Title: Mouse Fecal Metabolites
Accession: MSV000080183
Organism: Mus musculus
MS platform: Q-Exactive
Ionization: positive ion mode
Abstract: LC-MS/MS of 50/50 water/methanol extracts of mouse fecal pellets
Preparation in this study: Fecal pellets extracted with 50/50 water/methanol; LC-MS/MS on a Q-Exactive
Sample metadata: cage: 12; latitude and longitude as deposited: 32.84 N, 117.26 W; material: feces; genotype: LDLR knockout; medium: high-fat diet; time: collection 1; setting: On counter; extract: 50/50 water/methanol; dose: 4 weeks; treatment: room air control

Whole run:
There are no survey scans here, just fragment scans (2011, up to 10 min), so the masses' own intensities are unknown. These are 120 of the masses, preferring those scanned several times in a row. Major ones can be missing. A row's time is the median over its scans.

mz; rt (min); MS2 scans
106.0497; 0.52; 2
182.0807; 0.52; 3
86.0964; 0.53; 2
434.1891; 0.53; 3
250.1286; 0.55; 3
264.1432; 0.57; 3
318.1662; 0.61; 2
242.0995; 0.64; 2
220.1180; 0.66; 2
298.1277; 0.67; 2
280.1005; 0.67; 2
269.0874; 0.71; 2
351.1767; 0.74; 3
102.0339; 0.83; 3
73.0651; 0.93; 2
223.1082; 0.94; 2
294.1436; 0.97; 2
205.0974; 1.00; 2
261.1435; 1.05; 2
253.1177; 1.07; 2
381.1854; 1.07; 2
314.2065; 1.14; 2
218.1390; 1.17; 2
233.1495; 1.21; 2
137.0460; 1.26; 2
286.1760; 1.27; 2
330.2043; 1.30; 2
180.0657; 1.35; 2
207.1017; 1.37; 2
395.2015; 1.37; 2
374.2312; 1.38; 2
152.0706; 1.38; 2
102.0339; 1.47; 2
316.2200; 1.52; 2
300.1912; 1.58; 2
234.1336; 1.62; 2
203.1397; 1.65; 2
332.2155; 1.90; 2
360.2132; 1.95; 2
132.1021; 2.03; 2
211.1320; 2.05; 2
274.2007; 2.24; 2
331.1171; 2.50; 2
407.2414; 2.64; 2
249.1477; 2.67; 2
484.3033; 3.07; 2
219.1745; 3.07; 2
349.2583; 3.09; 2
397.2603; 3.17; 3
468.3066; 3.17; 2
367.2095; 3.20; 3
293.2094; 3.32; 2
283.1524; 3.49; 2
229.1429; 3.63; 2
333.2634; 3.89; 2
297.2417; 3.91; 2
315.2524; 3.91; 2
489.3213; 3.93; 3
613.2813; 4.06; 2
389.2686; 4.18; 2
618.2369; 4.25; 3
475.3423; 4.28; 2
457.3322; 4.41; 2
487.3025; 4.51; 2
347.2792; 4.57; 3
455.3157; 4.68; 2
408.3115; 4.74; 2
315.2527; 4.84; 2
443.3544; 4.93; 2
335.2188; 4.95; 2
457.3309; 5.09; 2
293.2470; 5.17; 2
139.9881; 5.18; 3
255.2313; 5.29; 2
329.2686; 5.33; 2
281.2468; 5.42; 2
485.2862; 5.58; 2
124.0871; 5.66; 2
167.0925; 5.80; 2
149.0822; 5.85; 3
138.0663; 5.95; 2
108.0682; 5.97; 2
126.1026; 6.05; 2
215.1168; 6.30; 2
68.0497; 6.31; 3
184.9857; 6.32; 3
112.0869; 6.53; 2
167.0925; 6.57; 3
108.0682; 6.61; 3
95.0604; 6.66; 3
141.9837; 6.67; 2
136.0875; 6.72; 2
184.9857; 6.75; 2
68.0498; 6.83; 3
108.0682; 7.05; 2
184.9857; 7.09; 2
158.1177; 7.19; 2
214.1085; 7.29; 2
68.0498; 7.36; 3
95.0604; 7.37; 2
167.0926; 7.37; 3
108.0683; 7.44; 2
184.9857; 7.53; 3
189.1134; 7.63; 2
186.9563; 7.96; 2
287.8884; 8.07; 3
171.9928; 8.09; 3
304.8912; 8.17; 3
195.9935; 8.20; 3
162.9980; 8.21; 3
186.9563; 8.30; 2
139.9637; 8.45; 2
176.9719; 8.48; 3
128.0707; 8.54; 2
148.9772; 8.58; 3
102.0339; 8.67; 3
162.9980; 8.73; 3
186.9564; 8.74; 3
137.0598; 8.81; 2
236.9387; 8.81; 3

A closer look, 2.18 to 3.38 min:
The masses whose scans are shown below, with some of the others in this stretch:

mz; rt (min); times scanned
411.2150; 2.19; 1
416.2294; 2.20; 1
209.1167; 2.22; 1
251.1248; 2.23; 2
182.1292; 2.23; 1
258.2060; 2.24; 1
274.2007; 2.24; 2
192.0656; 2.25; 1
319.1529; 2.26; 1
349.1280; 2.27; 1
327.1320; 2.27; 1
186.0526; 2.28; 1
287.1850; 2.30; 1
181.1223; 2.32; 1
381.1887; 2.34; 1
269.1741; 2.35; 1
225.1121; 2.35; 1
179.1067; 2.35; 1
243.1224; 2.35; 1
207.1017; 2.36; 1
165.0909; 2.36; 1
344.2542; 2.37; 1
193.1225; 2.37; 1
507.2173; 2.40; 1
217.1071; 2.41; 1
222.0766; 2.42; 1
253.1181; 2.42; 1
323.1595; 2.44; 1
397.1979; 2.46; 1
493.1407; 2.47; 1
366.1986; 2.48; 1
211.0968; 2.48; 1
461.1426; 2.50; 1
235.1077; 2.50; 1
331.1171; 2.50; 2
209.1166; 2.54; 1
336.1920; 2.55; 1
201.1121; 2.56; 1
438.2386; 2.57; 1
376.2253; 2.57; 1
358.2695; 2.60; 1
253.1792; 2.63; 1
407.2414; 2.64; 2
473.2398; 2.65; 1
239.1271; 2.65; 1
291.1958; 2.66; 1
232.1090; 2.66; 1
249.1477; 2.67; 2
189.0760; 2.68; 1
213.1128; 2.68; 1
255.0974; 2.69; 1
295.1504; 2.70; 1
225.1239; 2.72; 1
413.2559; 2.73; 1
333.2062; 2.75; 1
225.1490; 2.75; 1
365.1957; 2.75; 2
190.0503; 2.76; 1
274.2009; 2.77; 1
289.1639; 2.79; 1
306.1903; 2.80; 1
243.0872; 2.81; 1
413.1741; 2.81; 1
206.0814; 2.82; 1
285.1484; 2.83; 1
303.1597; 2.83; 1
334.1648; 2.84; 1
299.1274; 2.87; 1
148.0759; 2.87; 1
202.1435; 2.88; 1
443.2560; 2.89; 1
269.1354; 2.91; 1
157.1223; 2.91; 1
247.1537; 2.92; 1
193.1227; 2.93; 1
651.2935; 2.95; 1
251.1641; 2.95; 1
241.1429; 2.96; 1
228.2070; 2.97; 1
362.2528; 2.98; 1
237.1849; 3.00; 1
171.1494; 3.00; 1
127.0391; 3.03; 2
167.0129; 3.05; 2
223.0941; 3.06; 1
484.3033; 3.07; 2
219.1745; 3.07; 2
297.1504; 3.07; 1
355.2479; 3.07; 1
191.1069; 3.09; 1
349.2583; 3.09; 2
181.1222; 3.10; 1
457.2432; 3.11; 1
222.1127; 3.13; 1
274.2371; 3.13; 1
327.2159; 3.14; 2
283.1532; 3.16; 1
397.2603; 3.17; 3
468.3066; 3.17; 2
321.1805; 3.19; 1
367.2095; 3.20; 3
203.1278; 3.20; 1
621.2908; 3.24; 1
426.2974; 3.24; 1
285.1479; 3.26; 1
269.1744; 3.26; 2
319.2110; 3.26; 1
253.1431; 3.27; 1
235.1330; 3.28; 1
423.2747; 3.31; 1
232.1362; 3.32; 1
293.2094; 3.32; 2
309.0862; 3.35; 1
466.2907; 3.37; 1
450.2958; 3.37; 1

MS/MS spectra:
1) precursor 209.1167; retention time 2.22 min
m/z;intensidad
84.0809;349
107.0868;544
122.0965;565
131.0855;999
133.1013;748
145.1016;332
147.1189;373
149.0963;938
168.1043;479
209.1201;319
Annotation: Precursor loses C2H4O2 to 149.0963, CH2O2 + H2O to 145.1016. Fragments with one fitting formula: 145.1016 C11H13+, 133.1013 C10H13+, 131.0855 C10H11+, 107.0868 C8H11+, 84.0809 C5H10N+.

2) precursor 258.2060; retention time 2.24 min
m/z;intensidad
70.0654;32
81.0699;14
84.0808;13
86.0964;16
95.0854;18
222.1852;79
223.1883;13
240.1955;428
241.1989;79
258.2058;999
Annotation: C14H28NO3+; most likely C14H27NO3 as [M+H]+. No structure assigned.
Assigned peaks: m/z 70.0654 C4H8N+; m/z 95.0854 C7H11+; m/z 222.1852 C14H24NO+ (loss of 2 H2O); m/z 240.1955 C14H26NO2+ (loss of H2O); m/z 258.2058 precursor
Possible structures for C14H27NO3 [M+H]+ (probability): CC1NC(CCCCCCCC(=O)O)CCC1O 21%; not listed 79%

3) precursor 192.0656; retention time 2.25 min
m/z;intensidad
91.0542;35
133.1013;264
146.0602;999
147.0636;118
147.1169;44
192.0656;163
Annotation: C10H10NO3+; most likely C10H9NO3 as [M+H]+. No structure assigned.
Assigned peaks: m/z 146.0602 C9H8NO+ (loss of CH2O2); m/z 192.0656 precursor
Possible structures for C10H9NO3 [M+H]+ (probability): 5-hydroxyindole-3-acetic acid, O=C(O)Cc1c[nH]c2ccc(O)cc12 43%; (2-oxo-2,3-dihydro-1H-indol-3-yl)acetic acid, O=C(O)CC1C(O)=Nc2ccccc21 12%; not listed 45%

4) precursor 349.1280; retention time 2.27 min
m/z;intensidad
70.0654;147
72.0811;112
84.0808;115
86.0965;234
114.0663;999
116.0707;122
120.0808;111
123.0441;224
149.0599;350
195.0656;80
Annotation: Fragments with one fitting formula: 120.0808 C8H10N+, 116.0707 C5H10NO2+, 86.0965 C5H12N+, 84.0808 C5H10N+, 72.0811 C4H10N+, 70.0654 C4H8N+.

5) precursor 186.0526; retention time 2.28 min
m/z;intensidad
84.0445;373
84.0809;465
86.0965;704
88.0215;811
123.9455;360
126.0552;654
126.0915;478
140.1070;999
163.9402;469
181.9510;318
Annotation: Best ion formula, uncertain: C9H9NNaO2+. Another ion of the same compound would help confirm this. Some main peaks are unassigned, so the spectrum may be mixed.

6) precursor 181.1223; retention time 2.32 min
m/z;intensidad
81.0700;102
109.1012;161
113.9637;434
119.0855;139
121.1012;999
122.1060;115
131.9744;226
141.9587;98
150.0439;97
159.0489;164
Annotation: C11H17O2+; most likely C11H16O2 as [M+H]+. No structure assigned.
Assigned peaks: m/z 81.0700 C6H9+; m/z 109.1012 C8H13+ (loss of C3H4O2); m/z 119.0855 C9H11+ (loss of C2H6O2); m/z 121.1012 C9H13+ (loss of C2H4O2)

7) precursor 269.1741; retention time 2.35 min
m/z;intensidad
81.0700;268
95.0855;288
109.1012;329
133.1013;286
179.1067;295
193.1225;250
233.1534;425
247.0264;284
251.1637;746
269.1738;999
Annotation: Level 4: C15H25O4+.
Assigned peaks: m/z 81.0700 C6H9+; m/z 95.0855 C7H11+; m/z 109.1012 C8H13+; m/z 133.1013 C10H13+; m/z 179.1067 C11H15O2+ (loss of C4H10O2); m/z 193.1225 C12H17O2+ (loss of C3H8O2); m/z 233.1534 C15H21O2+ (loss of 2 H2O); m/z 251.1637 C15H23O3+ (loss of H2O); m/z 269.1738 precursor

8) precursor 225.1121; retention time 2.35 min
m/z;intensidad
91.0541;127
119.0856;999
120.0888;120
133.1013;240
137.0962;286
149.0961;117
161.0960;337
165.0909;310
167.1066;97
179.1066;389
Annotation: Ion formula C12H17O4+; adduct and structure open.
Assigned peaks: m/z 91.0541 C7H7+; m/z 119.0856 C9H11+; m/z 133.1013 C10H13+ (loss of C2H4O4); m/z 137.0962 C9H13O+ (loss of C3H4O3); m/z 149.0961 C10H13O+ (loss of C2H4O3); m/z 161.0960 C11H13O+ (loss of CH2O2 + H2O); m/z 165.0909 C10H13O2+ (loss of C2H4O2); m/z 167.1066 C10H15O2+ (loss of C2H2O2); m/z 179.1066 C11H15O2+ (loss of CH2O2)

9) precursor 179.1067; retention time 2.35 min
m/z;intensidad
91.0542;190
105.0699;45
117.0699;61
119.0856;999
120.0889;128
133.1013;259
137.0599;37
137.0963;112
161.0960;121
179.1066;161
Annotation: Ion formula C11H15O2+; adduct and structure open.
Assigned peaks: m/z 91.0542 C7H7+ (loss of C4H8O2); m/z 105.0699 C8H9+ (loss of C3H6O2); m/z 117.0699 C9H9+ (loss of C2H6O2); m/z 119.0856 C9H11+ (loss of C2H4O2); m/z 133.1013 C10H13+ (loss of CH2O2); m/z 137.0963 C9H13O+ (loss of C2H2O); m/z 161.0960 C11H13O+ (loss of H2O); m/z 179.1066 precursor

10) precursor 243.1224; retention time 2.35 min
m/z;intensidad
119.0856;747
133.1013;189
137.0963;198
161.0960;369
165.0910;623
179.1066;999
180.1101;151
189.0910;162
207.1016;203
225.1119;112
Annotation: Ion formula C12H19O5+; adduct and structure open.
Assigned peaks: m/z 119.0856 C9H11+; m/z 133.1013 C10H13+; m/z 137.0963 C9H13O+; m/z 161.0960 C11H13O+; m/z 165.0910 C10H13O2+ (loss of C2H6O3); m/z 179.1066 C11H15O2+ (loss of CH2O2 + H2O); m/z 189.0910 C12H13O2+ (loss of 3 H2O); m/z 207.1016 C12H15O3+ (loss of 2 H2O); m/z 225.1119 C12H17O4+ (loss of H2O)

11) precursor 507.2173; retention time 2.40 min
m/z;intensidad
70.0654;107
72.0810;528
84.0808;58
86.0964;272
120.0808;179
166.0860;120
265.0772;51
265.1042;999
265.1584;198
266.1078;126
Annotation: Ranked ion formulas (unconfirmed): C21H35N2O12+ 0.21. Fragments with one fitting formula: 120.0808 C8H10N+, 86.0964 C5H12N+, 84.0808 C5H10N+, 72.0810 C4H10N+, 70.0654 C4H8N+.

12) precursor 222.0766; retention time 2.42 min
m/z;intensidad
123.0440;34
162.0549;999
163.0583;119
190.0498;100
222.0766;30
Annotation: C11H12NO4+; most likely C11H11NO4 as [M+H]+. No structure assigned.
Assigned peaks: m/z 162.0549 C9H8NO2+ (loss of C2H4O2); m/z 190.0498 C10H8NO3+ (loss of CH4O); m/z 222.0766 precursor
Possible structures for C11H11NO4 [M+H]+ (probability): Methyl 5-hydroxyoxindole-3-acetate, COC(=O)CC1C(=O)Nc2ccc(O)cc21 12%; not listed 88%

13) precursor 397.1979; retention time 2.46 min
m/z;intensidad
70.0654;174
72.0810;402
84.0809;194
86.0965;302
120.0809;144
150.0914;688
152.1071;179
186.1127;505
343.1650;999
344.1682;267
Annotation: C19H29N2O7+; most likely C19H28N2O7 as [M+H]+. No structure assigned.
Assigned peaks: m/z 70.0654 C4H8N+; m/z 72.0810 C4H10N+; m/z 84.0809 C5H10N+; m/z 86.0965 C5H12N+; m/z 120.0809 C8H10N+; m/z 150.0914 C9H12NO+; m/z 152.1071 C9H14NO+; m/z 186.1127 C9H16NO3+; m/z 343.1650 C19H23N2O4+ (loss of 3 H2O)

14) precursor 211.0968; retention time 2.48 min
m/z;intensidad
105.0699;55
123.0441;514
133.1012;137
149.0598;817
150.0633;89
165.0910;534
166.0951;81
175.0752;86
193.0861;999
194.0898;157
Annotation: C11H15O4+; most likely C11H14O4 as [M+H]+. No structure assigned.
Assigned peaks: m/z 105.0699 C8H9+; m/z 123.0441 C7H7O2+ (loss of C4H8O2); m/z 133.1012 C10H13+ (loss of CH2O4); m/z 149.0598 C9H9O2+ (loss of C2H6O2); m/z 165.0910 C10H13O2+ (loss of CH2O2); m/z 175.0752 C11H11O2+ (loss of 2 H2O); m/z 193.0861 C11H13O3+ (loss of H2O)
Possible structures for C11H14O4 [M+H]+ (probability): O=C(O)CCCCc1cc(O)cc(O)c1 42%; 5-34DiHydroxyPhenylValeric acid, O=C(O)CCCCc1ccc(O)c(O)c1 8%; not listed 50%

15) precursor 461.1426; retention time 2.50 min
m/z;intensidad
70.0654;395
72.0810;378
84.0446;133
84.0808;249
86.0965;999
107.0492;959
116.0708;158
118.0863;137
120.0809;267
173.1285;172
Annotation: Ranked ion formulas (unconfirmed): C18H25N2O12+ 0.09. Fragments with one fitting formula: 120.0809 C8H10N+, 118.0863 C5H12NO2+, 116.0708 C5H10NO2+, 86.0965 C5H12N+, 84.0808 C5H10N+, 84.0446 C4H6NO+, 72.0810 C4H10N+, 70.0654 C4H8N+.

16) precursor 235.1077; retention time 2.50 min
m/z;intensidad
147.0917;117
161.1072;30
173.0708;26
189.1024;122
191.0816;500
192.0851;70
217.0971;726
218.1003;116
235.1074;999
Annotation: Ion formula C12H15N2O3+; adduct and structure open.
Assigned peaks: m/z 147.0917 C9H11N2+ (loss of C3H4O3); m/z 161.1072 C10H13N2+ (loss of C2H2O3); m/z 189.1024 C11H13N2O+ (loss of CH2O2); m/z 191.0816 C10H11N2O2+ (loss of C2H4O); m/z 217.0971 C12H13N2O2+ (loss of H2O); m/z 235.1074 precursor

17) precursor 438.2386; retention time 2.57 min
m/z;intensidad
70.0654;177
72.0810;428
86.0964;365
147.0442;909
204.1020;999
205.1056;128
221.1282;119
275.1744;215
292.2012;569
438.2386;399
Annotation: C25H31N3O4, [M+H]+: Dicoumaroyl Spermidine or an isomer (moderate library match). O=C(C=Cc1ccc(O)cc1)NCCCCNCCCNC(=O)C=Cc1ccc(O)cc1. Belongs to Benzene and substituted derivatives.
Assigned peaks: m/z 72.0810 C4H10N+; m/z 147.0442 C9H7O2+; m/z 204.1020 C12H14NO2+; m/z 221.1282 C12H17N2O2+; m/z 275.1744 C16H23N2O2+; m/z 292.2012 C16H26N3O2+; m/z 438.2386 precursor

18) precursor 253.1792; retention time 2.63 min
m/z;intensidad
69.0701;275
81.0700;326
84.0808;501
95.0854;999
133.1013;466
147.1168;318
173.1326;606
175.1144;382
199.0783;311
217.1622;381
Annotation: Fragments with one fitting formula: 147.1168 C11H15+, 133.1013 C10H13+, 95.0854 C7H11+, 81.0700 C6H9+, 69.0701 C5H9+.

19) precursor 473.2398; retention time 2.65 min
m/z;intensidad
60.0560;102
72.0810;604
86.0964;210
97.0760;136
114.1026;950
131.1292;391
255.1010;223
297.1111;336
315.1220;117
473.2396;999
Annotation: C24H33N4O6+; most likely C24H32N4O6 as [M+H]+. No structure assigned.
Assigned peaks: m/z 72.0810 C4H10N+; m/z 86.0964 C5H12N+; m/z 97.0760 C5H9N2+; m/z 114.1026 C5H12N3+; m/z 131.1292 C5H15N4+; m/z 255.1010 C16H15O3+; m/z 297.1111 C18H17O4+; m/z 315.1220 C18H19O5+; m/z 473.2396 precursor

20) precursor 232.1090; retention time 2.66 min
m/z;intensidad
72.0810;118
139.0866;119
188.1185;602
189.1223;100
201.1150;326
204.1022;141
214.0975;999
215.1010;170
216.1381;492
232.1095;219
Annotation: Best ion formula, uncertain: C12H14N3O2+.
Assigned peaks: m/z 72.0810 C4H10N+; m/z 139.0866 C7H11N2O+ (loss of C5H3NO); m/z 188.1185 C11H14N3+ (loss of CO2); m/z 214.0975 C12H12N3O+ (loss of H2O); m/z 232.1095 precursor

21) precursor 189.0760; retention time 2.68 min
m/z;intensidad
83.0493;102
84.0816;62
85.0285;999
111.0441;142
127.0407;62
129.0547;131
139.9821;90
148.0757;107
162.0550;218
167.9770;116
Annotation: Best ion formula, uncertain: C8H13O5+.
Assigned peaks: m/z 83.0493 C5H7O+; m/z 85.0285 C4H5O2+; m/z 111.0441 C6H7O2+ (loss of C2H6O3); m/z 129.0547 C6H9O3+ (loss of C2H4O2)
Possible structures for C8H14O6 [M+H-H2O]+ (probability): 2-O-acetyl-rhamnose, CC(=O)OC1C(O)OC(C)C(O)C1O 14%; not listed 86%

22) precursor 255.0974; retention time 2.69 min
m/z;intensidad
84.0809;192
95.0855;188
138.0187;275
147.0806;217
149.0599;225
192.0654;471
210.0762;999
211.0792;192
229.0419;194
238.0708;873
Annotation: Best ion formula, uncertain: C11H15N2O5+.
Assigned peaks: m/z 84.0809 C5H10N+; m/z 95.0855 C7H11+; m/z 138.0187 C6H4NO3+; m/z 147.0806 C10H11O+; m/z 149.0599 C9H9O2+; m/z 192.0654 C10H10NO3+ (loss of CH5NO2); m/z 210.0762 C10H12NO4+ (loss of CH3NO); m/z 238.0708 C11H12NO5+ (loss of NH3)

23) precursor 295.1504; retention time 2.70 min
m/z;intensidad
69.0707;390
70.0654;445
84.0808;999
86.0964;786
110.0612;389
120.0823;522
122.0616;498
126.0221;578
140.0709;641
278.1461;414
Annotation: Fragments with one fitting formula: 110.0612 C6H8NO+, 86.0964 C5H12N+, 84.0808 C5H10N+, 70.0654 C4H8N+, 69.0707 C5H9+.

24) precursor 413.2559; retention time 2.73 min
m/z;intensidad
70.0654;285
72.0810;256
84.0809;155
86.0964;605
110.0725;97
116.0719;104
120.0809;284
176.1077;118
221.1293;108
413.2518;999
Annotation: Fragments with one fitting formula: 120.0809 C8H10N+, 86.0964 C5H12N+, 84.0809 C5H10N+, 72.0810 C4H10N+, 70.0654 C4H8N+.

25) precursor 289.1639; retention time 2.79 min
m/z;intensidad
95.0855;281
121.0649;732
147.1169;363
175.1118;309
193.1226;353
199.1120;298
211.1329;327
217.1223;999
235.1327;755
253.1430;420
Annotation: C14H25O6+; most likely C14H24O6 as [M+H]+. No structure assigned.
Assigned peaks: m/z 95.0855 C7H11+; m/z 121.0649 C8H9O+; m/z 147.1169 C11H15+; m/z 175.1118 C12H15O+; m/z 193.1226 C12H17O2+; m/z 199.1120 C14H15O+; m/z 211.1329 C12H19O3+ (loss of C2H6O3); m/z 217.1223 C14H17O2+; m/z 235.1327 C14H19O3+ (loss of 3 H2O); m/z 253.1430 C14H21O4+ (loss of 2 H2O)
Possible structures for C14H24O6 [M+H]+ (probability): 3,10-dihydroxy-4,9-dimethyldodec-6-enedioic acid, CC(CC=CCC(C)C(O)CC(=O)O)C(O)CC(=O)O 30%; not listed 70%

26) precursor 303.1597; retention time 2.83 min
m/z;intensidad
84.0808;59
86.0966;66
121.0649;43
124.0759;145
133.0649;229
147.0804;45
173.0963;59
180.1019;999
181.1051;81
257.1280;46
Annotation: Best ion formula, uncertain: C18H23O4+. Another ion of the same compound would help confirm this. Some main peaks are unassigned, so the spectrum may be mixed.

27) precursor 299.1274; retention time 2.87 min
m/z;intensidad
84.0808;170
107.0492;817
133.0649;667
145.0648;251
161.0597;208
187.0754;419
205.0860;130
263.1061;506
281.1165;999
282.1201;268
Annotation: Precursor loses H2O to 281.1165, 2 H2O to 263.1061. Fragments with one fitting formula: 84.0808 C5H10N+.

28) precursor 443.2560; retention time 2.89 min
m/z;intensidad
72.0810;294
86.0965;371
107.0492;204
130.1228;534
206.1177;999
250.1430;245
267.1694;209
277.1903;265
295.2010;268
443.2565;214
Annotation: C25H35N2O5+; most likely C25H34N2O5 as [M+H]+. No structure assigned.
Assigned peaks: m/z 72.0810 C4H10N+; m/z 86.0965 C5H12N+; m/z 107.0492 C7H7O+; m/z 130.1228 C7H16NO+; m/z 206.1177 C12H16NO2+; m/z 250.1430 C14H20NO3+; m/z 267.1694 C14H23N2O3+; m/z 277.1903 C16H25N2O2+; m/z 295.2010 C16H27N2O3+; m/z 443.2565 precursor
Possible structures for C25H34N2O5 [M+H]+ (probability): O=C(CCc1ccc(O)cc1)NCCCN(CCCCO)C(=O)CCc1ccc(O)cc1 (in silico) 18%; not listed 82%

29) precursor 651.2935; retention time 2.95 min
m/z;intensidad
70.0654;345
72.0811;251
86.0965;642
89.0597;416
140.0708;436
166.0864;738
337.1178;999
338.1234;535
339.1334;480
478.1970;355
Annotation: Fragments with one fitting formula: 89.0597 C4H9O2+, 86.0965 C5H12N+, 72.0811 C4H10N+, 70.0654 C4H8N+.

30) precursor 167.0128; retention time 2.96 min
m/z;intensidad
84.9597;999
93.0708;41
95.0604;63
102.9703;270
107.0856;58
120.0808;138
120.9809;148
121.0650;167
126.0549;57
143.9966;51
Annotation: Reads as calcium adduct ion (CaC5H7N2O2+). This scan alone may not settle the call.

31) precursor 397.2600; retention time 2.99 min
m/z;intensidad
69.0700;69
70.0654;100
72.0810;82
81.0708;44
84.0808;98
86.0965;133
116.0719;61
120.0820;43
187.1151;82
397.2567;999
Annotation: Fragments with one fitting formula: 120.0820 C8H10N+, 116.0719 C5H10NO2+, 86.0965 C5H12N+, 84.0808 C5H10N+, 81.0708 C6H9+, 72.0810 C4H10N+, 70.0654 C4H8N+, 69.0700 C5H9+.

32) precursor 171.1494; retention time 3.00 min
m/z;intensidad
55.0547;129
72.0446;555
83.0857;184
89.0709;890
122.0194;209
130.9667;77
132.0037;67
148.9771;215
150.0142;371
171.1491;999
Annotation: Tentatively 3-Cyclohexyl-1,1-dimethylurea, CN(C)C(=O)NC1CCCCC1 (C9H18N2O, [M+H]+).
Assigned peaks: m/z 55.0547 C4H7+; m/z 72.0446 C3H6NO+ (loss of C6H13N); m/z 83.0857 C6H11+ (loss of C3H8N2O); m/z 89.0709 C3H9N2O+ (loss of C6H10); m/z 171.1491 precursor
Possible structures for C9H18N2O [M+H]+ (probability): 3-Cyclohexyl-1,1-dimethylurea, CN(C)C(=O)NC1CCCCC1 61%; not listed 39%

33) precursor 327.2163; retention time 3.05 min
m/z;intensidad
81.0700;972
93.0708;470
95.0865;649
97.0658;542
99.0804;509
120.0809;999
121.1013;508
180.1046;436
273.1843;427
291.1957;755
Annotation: Precursor loses 2 H2O to 291.1957, 3 H2O to 273.1843. Fragments with one fitting formula: 121.1013 C9H13+, 120.0809 C8H10N+, 97.0658 C6H9O+, 95.0865 C7H11+, 93.0708 C7H9+, 81.0700 C6H9+.

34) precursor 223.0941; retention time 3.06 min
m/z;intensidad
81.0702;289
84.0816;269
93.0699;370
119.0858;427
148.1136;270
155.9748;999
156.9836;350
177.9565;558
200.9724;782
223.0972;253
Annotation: Fragments with one fitting formula: 93.0699 C7H9+, 81.0702 C6H9+.

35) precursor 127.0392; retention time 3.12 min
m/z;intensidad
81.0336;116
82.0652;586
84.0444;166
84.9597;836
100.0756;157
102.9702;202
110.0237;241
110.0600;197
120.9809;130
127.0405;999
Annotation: Best ion formula, uncertain: C6H7O3+. This scan alone may not settle the call. Some main peaks are unassigned, so the spectrum may be mixed.

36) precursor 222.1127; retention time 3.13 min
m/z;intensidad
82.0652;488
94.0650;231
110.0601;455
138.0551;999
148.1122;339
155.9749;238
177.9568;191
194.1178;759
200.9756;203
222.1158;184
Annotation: C12H16NO3+; most likely C12H15NO3 as [M+H]+. No structure assigned.
Assigned peaks: m/z 82.0652 C5H8N+; m/z 94.0650 C6H8N+; m/z 110.0601 C6H8NO+; m/z 138.0551 C7H8NO2+ (loss of C5H8O); m/z 148.1122 C10H14N+ (loss of C2H2O3); m/z 194.1178 C11H16NO2+ (loss of CO)
Possible structures for C12H15NO3 [M+H]+ (probability): CCC(C)C1C(=O)OCc2ccc(C=O)n21 42%; Cc1ccc(C=O)n1C1C(=O)OC(C)C1C (in silico) 3%; not listed 55%

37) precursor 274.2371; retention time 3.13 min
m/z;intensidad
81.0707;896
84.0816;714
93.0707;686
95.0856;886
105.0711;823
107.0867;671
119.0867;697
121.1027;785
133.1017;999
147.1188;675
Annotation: Best ion formula, uncertain: C15H32NO3+.
Assigned peaks: m/z 81.0707 C6H9+; m/z 93.0707 C7H9+; m/z 95.0856 C7H11+; m/z 105.0711 C8H9+; m/z 107.0867 C8H11+; m/z 119.0867 C9H11+; m/z 133.1017 C10H13+

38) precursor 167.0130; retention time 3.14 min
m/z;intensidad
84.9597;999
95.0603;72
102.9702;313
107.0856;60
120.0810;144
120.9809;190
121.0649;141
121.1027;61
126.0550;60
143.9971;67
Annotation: Reads as calcium adduct ion (CaC5H7N2O2+). This scan alone may not settle the call.

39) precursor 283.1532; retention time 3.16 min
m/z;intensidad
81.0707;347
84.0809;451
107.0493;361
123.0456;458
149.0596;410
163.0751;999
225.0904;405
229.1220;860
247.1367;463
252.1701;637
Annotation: Precursor loses 3 H2O to 229.1220. Fragments with one fitting formula: 84.0809 C5H10N+, 81.0707 C6H9+.

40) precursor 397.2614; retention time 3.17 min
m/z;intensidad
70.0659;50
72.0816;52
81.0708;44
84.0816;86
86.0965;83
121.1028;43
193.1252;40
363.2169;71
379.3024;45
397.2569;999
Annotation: Fragments with one fitting formula: 86.0965 C5H12N+, 84.0816 C5H10N+, 81.0708 C6H9+, 72.0816 C4H10N+, 70.0659 C4H8N+.

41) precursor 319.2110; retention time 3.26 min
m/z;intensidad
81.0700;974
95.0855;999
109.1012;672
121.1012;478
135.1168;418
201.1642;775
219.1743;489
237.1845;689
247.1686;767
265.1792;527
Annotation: Precursor loses 3 H2O to 265.1792. Fragments with one fitting formula: 135.1168 C10H15+, 121.1012 C9H13+, 109.1012 C8H13+, 95.0855 C7H11+, 81.0700 C6H9+.

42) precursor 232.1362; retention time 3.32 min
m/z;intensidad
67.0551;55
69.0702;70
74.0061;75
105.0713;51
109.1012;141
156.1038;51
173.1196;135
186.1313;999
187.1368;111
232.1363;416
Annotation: C11H22NO2S+; most likely C11H21NO2S as [M+H]+. No structure assigned. Class: Carboxylic acids and derivatives. This scan alone may not settle the call.
Assigned peaks: m/z 67.0551 C5H7+; m/z 69.0702 C5H9+; m/z 74.0061 C2H4NS+; m/z 109.1012 C8H13+; m/z 186.1313 C10H20NS+ (loss of CH2O2); m/z 232.1363 precursor
Possible structures for C11H21NO2S [M+H]+ (probability): 2-heptyl-1,3-thiazolidine-4-carboxylic acid, CCCCCCCC1NC(C(=O)O)CS1 31%; 2-hexyl-1,3-thiazinane-4-carboxylic acid, CCCCCCC1NC(C(=O)O)CCS1 3%; not listed 66%

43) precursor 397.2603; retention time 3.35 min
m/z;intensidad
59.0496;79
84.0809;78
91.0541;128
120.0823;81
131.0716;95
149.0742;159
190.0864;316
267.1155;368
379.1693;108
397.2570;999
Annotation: Fragments with one fitting formula: 91.0541 C7H7+, 84.0809 C5H10N+, 59.0496 C3H7O+.

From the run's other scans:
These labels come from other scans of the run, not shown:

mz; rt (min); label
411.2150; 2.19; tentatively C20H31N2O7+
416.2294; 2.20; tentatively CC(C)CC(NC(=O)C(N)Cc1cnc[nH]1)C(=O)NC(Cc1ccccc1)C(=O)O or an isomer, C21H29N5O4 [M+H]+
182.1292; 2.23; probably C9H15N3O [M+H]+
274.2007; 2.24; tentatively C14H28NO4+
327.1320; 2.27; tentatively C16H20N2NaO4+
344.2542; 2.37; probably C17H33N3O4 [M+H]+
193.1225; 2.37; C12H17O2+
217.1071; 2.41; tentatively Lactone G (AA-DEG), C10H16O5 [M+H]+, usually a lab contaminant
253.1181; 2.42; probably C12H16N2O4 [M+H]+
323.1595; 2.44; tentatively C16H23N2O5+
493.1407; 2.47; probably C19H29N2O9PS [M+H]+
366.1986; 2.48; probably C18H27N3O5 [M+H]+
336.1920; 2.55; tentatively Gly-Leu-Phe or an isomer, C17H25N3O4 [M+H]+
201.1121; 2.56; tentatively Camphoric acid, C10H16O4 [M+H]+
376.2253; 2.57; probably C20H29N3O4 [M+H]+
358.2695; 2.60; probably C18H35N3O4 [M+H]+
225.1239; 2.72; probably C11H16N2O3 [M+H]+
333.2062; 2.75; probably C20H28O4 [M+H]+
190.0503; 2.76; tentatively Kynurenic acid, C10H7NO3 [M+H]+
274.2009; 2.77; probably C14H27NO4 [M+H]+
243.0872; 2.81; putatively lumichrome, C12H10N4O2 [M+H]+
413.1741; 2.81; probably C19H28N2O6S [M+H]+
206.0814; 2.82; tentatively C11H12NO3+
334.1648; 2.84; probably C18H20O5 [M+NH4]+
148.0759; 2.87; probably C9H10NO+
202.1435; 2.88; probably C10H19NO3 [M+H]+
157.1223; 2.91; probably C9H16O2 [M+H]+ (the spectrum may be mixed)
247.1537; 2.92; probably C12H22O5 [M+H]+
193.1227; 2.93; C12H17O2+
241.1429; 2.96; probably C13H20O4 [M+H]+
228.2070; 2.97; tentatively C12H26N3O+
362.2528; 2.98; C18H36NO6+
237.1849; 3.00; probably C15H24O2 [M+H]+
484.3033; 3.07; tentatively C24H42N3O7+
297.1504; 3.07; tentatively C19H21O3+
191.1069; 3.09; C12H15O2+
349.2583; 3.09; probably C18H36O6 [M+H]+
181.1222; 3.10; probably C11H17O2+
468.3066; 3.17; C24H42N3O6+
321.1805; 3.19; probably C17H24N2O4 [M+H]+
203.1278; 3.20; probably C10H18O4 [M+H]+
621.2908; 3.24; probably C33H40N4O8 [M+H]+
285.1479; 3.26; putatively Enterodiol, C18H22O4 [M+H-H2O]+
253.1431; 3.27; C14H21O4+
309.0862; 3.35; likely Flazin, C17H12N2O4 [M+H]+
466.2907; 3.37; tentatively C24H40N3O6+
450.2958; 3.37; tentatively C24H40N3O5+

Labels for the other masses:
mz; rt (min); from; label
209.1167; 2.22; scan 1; unassigned
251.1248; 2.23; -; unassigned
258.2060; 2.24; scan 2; probably C14H27NO3 [M+H]+
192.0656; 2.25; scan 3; probably C10H9NO3 [M+H]+
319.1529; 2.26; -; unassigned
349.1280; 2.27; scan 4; unassigned
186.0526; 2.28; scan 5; tentatively C9H9NNaO2+ (the spectrum may be mixed)
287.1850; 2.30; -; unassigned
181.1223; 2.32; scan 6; probably C11H16O2 [M+H]+
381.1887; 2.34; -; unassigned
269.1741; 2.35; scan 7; C15H25O4+
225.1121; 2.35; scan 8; C12H17O4+
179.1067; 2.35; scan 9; C11H15O2+
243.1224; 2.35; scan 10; C12H19O5+
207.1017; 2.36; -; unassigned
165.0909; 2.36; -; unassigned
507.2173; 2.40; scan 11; unassigned
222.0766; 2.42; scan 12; probably C11H11NO4 [M+H]+
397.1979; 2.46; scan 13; probably C19H28N2O7 [M+H]+
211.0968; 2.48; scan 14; probably C11H14O4 [M+H]+
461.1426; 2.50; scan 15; unassigned
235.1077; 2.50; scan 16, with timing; probably [M+H-H2O]+ of the molecule that gives 253.1181 (C12H16N2O4)
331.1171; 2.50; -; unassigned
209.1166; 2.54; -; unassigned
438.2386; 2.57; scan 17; tentatively Dicoumaroyl Spermidine or an isomer, C25H31N3O4 [M+H]+
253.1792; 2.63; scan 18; unassigned
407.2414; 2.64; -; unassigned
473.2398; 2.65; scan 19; probably C24H32N4O6 [M+H]+
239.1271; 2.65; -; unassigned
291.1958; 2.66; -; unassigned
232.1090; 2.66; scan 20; tentatively C12H14N3O2+
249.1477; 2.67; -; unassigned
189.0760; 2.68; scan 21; tentatively C8H13O5+
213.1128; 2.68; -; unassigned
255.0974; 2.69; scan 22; tentatively C11H15N2O5+
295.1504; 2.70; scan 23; unassigned
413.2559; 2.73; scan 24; unassigned
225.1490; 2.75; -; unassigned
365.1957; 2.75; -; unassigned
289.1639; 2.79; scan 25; probably C14H24O6 [M+H]+
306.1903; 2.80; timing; probably [M+NH4]+ of the molecule that gives 289.1639 (C14H24O6)
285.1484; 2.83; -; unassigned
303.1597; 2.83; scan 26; tentatively C18H23O4+ (the spectrum may be mixed)
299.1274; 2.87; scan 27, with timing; probably [M+H-H2O]+ of the molecule that gives 334.1648 (C18H20O5)
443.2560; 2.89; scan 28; probably C25H34N2O5 [M+H]+
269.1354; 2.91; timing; probably [M+Na]+ of the molecule that gives 247.1537 (C12H22O5)
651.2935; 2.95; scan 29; unassigned
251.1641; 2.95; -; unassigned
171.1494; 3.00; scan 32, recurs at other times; tentatively 3-Cyclohexyl-1,1-dimethylurea, C9H18N2O [M+H]+ (perhaps background, or a peak's tail)
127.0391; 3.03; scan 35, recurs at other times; tentatively C6H7O3+ (the spectrum may be mixed) (perhaps background, or a peak's tail)
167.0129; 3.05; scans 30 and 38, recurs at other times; probably a calcium adduct ion (perhaps background, or a peak's tail)
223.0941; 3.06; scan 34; unassigned
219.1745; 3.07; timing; probably [M+H-H2O]+ of the molecule that gives 237.1849 (C15H24O2)
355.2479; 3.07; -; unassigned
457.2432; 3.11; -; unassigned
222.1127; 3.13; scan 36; probably C12H15NO3 [M+H]+
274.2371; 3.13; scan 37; tentatively C15H32NO3+
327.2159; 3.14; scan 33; unassigned
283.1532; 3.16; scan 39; unassigned
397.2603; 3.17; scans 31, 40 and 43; unassigned
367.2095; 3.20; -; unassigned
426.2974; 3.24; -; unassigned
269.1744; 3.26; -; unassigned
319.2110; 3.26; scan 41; unassigned
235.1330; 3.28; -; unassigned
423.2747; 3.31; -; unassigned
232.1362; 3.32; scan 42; probably C11H21NO2S [M+H]+
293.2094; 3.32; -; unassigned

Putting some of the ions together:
- At 2.42 min, 2 masses probably come from one molecule, C12H16N2O4: 253.1181 [M+H]+ and 235.1077 [M+H-H2O]+.
- At 2.79 min, 2 masses probably come from one molecule, C14H24O6: 289.1639 [M+H]+ and 306.1903 [M+NH4]+.
- At 2.84 min, 2 masses probably come from one molecule, C18H20O5: 334.1648 [M+NH4]+ and 299.1274 [M+H-H2O]+.
- At 2.92 min, 2 masses probably come from one molecule, C12H22O5: 247.1537 [M+H]+ and 269.1354 [M+Na]+.
- At 3.00 min, 2 masses probably come from one molecule, C15H24O2: 237.1849 [M+H]+ and 219.1745 [M+H-H2O]+.